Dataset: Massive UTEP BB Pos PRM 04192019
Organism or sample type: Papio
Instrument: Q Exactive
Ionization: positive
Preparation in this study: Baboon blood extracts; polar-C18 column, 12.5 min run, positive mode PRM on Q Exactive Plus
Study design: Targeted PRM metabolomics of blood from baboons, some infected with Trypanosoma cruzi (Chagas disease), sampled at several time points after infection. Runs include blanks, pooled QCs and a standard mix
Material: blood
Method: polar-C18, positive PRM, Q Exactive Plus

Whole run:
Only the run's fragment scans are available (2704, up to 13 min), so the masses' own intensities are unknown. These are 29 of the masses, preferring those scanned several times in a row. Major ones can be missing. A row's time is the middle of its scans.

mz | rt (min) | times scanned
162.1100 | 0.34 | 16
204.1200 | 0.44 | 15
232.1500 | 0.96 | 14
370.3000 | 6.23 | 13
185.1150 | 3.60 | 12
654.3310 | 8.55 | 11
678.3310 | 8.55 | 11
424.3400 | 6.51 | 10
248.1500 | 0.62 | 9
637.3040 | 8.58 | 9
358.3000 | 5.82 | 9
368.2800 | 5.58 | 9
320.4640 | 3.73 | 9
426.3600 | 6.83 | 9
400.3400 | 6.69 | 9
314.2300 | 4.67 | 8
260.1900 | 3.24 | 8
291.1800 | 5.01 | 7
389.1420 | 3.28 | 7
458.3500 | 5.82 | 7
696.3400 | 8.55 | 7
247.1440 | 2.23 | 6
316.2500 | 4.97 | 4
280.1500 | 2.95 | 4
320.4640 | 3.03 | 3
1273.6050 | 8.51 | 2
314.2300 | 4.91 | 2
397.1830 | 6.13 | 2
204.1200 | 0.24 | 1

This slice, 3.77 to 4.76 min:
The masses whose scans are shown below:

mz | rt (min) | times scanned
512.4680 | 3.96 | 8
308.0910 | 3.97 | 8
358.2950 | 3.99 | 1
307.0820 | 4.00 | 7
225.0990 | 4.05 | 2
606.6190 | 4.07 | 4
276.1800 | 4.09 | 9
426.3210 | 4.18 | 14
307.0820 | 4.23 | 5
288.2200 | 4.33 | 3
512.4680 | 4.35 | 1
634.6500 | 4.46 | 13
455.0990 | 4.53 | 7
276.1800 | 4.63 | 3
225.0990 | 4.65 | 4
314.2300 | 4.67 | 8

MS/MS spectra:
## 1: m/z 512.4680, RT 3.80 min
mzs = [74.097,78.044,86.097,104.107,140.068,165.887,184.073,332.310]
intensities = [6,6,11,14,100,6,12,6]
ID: By mass alone: 104.107 C5H14NO+, 86.097 C5H12N+, 74.097 C4H12N+.

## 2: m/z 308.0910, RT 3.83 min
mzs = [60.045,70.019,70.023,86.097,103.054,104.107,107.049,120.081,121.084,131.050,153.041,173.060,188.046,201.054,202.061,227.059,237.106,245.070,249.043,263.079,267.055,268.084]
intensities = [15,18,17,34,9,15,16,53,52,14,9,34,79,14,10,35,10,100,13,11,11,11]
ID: Tentative formulas, best first: C10H18N3O6S+ 0.10. By mass alone: 120.081 C8H10N+, 104.107 C5H14NO+, 103.054 C8H7+, 86.097 C5H12N+, 60.045 C2H6NO+. Possible markers: 120.081 (phenylalanine immonium), 86.097 (leucine or isoleucine immonium).

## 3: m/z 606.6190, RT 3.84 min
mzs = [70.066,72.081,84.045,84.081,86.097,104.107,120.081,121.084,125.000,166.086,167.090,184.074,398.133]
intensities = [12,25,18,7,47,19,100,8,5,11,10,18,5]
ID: Best ion formula, uncertain: C40H80NO2+. The call may need more than this one scan. Confidence 0.54.
Peaks: m/z 120.081 C8H10N+; m/z 104.107 C5H14NO+; m/z 86.097 C5H12N+; m/z 84.081 C5H10N+; m/z 84.045 C4H6NO+; m/z 72.081 C4H10N+; m/z 70.066 C4H8N+
Ranked candidates for C40H79NO2 [M+H]+: N-[(E,2S,3R)-3-hydroxyoctadec-4-en-2-yl]docosanamide, CCCCCCCCCCCCCC=CC(O)C(C)NC(=O)CCCCCCCCCCCCCCCCCCCCC: 15%; other: 85%

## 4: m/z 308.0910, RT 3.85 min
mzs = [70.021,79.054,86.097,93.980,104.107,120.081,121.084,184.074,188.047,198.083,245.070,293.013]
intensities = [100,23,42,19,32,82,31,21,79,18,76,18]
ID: By mass alone: 120.081 C8H10N+, 104.107 C5H14NO+, 86.097 C5H12N+, 79.054 C6H7+. Possible markers: 120.081 (phenylalanine immonium), 104.107 (choline).

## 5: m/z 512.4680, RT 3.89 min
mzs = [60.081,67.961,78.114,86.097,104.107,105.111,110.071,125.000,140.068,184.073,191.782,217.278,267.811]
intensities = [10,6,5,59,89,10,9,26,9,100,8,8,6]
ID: By mass alone: 104.107 C5H14NO+, 86.097 C5H12N+, 60.081 C3H10N+. Possible markers: 104.107 (choline).

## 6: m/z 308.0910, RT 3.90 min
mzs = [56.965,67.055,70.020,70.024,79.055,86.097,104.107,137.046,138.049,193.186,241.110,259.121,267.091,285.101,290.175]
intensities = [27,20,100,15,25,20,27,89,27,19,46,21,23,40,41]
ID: By mass alone: 104.107 C5H14NO+, 86.097 C5H12N+, 79.055 C6H7+, 67.055 C5H7+. Possible markers: 104.107 (choline), 86.097 (leucine or isoleucine immonium).

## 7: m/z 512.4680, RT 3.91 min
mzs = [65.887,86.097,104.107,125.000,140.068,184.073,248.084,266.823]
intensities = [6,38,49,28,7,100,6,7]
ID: By mass alone: 104.107 C5H14NO+, 86.097 C5H12N+. Possible markers: 104.107 (choline).

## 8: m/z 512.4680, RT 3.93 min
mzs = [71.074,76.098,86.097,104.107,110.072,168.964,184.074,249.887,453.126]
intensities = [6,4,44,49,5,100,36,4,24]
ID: By mass alone: 104.107 C5H14NO+, 86.097 C5H12N+. Possible markers: 104.107 (choline).

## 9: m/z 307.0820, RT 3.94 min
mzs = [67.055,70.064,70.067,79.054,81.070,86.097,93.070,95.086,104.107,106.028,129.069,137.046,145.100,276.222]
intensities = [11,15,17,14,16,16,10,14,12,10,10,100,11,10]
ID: By mass alone: 104.107 C5H14NO+, 95.086 C7H11+, 93.070 C7H9+, 86.097 C5H12N+, 81.070 C6H9+, 79.054 C6H7+, 67.055 C5H7+. Possible markers: 86.097 (leucine or isoleucine immonium).

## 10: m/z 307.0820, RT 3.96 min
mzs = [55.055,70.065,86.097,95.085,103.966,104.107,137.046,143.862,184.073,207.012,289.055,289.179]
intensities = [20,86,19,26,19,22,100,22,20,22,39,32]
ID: By mass alone: 104.107 C5H14NO+, 86.097 C5H12N+, 70.065 C4H8N+, 55.055 C4H7+. Possible markers: 104.107 (choline), 70.065 (proline immonium).

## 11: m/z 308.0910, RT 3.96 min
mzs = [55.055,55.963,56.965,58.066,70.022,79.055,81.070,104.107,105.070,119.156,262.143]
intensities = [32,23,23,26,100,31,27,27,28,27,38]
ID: By mass alone: 105.070 C8H9+, 104.107 C5H14NO+, 81.070 C6H9+, 79.055 C6H7+, 58.066 C3H8N+, 55.055 C4H7+. Possible markers: 104.107 (choline).

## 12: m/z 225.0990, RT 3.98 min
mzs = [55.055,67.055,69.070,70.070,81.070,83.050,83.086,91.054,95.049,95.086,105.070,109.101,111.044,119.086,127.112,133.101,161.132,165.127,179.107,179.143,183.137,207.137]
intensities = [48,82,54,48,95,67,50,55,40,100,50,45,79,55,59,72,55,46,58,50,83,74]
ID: By mass alone: 119.086 C9H11+, 95.086 C7H11+, 91.054 C7H7+, 83.086 C6H11+, 81.070 C6H9+, 69.070 C5H9+, 67.055 C5H7+, 55.055 C4H7+. Possible markers: 91.054 (benzyl or tropylium).

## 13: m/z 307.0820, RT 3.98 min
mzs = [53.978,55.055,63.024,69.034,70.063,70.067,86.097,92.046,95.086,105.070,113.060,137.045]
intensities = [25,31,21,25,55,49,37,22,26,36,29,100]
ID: By mass alone: 105.070 C8H9+, 95.086 C7H11+, 86.097 C5H12N+, 70.067 C4H8N+, 63.024 C5H3+, 55.055 C4H7+. Possible markers: 86.097 (leucine or isoleucine immonium), 70.067 (proline immonium).

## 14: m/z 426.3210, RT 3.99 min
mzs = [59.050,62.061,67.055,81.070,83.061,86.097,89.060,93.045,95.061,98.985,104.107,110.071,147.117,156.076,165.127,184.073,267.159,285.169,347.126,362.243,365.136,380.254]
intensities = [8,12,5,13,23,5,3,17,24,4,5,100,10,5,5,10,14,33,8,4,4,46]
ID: By mass alone: 104.107 C5H14NO+, 95.061 C5H7N2+, 86.097 C5H12N+, 83.061 C4H7N2+, 81.070 C6H9+, 67.055 C5H7+, 62.061 C2H8NO+, 59.050 C3H7O+.

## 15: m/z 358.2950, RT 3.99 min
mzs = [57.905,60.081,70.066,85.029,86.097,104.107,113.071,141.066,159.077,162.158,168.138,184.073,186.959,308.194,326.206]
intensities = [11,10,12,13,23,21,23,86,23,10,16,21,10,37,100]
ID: Best ion formula, uncertain: C20H40NO4+. This scan alone may not settle the call. Some main peaks are unassigned, so the spectrum may be mixed.

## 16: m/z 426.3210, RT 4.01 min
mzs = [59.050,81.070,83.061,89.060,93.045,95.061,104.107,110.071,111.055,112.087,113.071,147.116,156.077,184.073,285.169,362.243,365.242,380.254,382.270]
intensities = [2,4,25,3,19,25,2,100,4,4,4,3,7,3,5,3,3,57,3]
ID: By mass alone: 95.061 C5H7N2+, 83.061 C4H7N2+.

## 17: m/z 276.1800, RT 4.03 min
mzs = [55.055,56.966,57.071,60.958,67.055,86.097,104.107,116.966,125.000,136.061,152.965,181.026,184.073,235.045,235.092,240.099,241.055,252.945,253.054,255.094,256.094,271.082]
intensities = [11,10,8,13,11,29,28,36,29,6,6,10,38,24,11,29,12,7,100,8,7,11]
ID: By mass alone: 104.107 C5H14NO+, 86.097 C5H12N+, 67.055 C5H7+, 57.071 C4H9+, 55.055 C4H7+. Possible markers: 104.107 (choline).

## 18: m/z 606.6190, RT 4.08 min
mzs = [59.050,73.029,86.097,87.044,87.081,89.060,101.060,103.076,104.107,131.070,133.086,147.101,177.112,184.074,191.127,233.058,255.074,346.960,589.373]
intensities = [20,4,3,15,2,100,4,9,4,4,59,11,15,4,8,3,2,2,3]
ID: By mass alone: 89.060 C4H9O2+, 87.044 C4H7O2+, 59.050 C3H7O+. Possible markers: 89.060 (polyethylene glycol unit).

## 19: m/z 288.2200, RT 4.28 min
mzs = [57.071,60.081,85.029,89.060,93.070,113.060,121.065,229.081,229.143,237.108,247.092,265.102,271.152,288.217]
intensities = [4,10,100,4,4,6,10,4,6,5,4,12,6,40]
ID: Best ion formula, uncertain: C15H30NO4+. Confidence 0.80.
Peaks: m/z 288.217 C15H30NO4+ (precursor); m/z 229.143 C12H21O4+ (C3H9N lost); m/z 121.065 C8H9O+; m/z 113.060 C6H9O2+; m/z 93.070 C7H9+; m/z 85.029 C4H5O2+; m/z 60.081 C3H10N+

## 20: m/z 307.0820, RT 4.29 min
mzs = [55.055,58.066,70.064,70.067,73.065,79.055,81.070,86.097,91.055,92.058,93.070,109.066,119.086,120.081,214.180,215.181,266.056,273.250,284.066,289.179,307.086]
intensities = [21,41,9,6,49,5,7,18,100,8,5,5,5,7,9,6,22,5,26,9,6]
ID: Ion formula C16H11N4O3+; adduct and structure open. This scan alone may not settle the call.

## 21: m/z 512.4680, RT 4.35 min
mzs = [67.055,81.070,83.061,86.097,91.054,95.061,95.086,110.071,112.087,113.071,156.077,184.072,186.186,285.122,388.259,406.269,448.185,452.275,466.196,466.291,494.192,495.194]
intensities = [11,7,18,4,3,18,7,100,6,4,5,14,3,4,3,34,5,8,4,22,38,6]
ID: By mass alone: 95.086 C7H11+, 95.061 C5H7N2+, 83.061 C4H7N2+, 81.070 C6H9+, 67.055 C5H7+.

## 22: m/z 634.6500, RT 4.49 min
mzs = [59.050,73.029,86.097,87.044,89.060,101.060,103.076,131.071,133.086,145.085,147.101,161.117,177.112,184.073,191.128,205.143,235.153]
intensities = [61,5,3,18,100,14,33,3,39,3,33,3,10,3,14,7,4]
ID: By mass alone: 89.060 C4H9O2+, 87.044 C4H7O2+, 59.050 C3H7O+. Possible markers: 89.060 (polyethylene glycol unit).

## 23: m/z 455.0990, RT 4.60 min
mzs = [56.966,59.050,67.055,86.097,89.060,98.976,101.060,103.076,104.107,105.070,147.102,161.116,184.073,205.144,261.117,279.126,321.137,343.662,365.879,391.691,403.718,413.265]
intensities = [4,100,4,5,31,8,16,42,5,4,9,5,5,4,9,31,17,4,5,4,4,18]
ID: By mass alone: 89.060 C4H9O2+, 59.050 C3H7O+. Possible markers: 89.060 (polyethylene glycol unit).

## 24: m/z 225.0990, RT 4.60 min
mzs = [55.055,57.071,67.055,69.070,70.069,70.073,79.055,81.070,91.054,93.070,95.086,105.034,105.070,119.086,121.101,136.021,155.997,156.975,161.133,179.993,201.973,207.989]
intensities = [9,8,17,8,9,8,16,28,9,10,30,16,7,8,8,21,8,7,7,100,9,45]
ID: By mass alone: 119.086 C9H11+, 105.070 C8H9+, 95.086 C7H11+, 93.070 C7H9+, 91.054 C7H7+, 81.070 C6H9+, 79.055 C6H7+, 69.070 C5H9+, 67.055 C5H7+, 57.071 C4H9+, 55.055 C4H7+.

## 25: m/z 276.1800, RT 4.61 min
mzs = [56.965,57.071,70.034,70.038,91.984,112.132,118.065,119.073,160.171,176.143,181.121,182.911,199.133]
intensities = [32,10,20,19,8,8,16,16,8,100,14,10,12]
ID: Best ion formula, uncertain: C13H26NO5+. This scan alone may not settle the call. Confidence 0.81.
Peaks: m/z 199.133 C11H19O3+ (C2H7NO2 lost); m/z 181.121 C11H17O2+; m/z 176.143 C12H18N+; m/z 160.171 C9H22NO+; m/z 118.065 C8H8N+; m/z 57.071 C4H9+

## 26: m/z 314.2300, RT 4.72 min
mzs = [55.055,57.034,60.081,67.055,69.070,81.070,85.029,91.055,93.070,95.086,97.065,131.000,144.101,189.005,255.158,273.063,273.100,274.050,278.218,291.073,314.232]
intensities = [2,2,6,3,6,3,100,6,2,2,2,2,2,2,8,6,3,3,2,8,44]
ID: Ion formula C17H32NO4+; adduct and structure open. Confidence 1.00. Class: Fatty Acyls.
Peaks: m/z 314.232 C17H32NO4+ (precursor); m/z 255.158 C14H23O4+ (C3H9N lost); m/z 91.055 C7H7+; m/z 85.029 C4H5O2+; m/z 69.070 C5H9+; m/z 60.081 C3H10N+

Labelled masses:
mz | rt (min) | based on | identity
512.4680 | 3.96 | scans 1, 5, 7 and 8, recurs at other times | unknown (perhaps background, or a peak's tail)
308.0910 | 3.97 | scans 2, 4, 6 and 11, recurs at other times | unknown (perhaps background, or a peak's tail)
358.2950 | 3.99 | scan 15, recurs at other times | tentatively C20H40NO4+ (the spectrum may be mixed) (perhaps background, or a peak's tail)
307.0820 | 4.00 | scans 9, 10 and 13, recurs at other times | unknown (perhaps background, or a peak's tail)
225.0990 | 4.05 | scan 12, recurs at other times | unknown (perhaps background, or a peak's tail)
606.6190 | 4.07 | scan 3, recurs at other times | tentatively C40H80NO2+ (perhaps background, or a peak's tail)
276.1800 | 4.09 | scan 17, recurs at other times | unknown (perhaps background, or a peak's tail)
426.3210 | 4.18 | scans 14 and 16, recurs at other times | unknown (perhaps background, or a peak's tail)
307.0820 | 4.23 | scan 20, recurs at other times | probably C16H11N4O3+ (perhaps background, or a peak's tail)
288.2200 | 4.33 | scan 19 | tentatively C15H30NO4+
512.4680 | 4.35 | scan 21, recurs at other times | unknown (perhaps background, or a peak's tail)
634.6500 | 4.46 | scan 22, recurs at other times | unknown (perhaps background, or a peak's tail)
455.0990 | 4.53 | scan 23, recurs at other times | unknown (perhaps background, or a peak's tail)
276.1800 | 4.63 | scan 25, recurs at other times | tentatively C13H26NO5+ (perhaps background, or a peak's tail)
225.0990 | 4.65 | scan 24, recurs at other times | unknown (perhaps background, or a peak's tail)
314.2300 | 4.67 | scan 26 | C17H32NO4+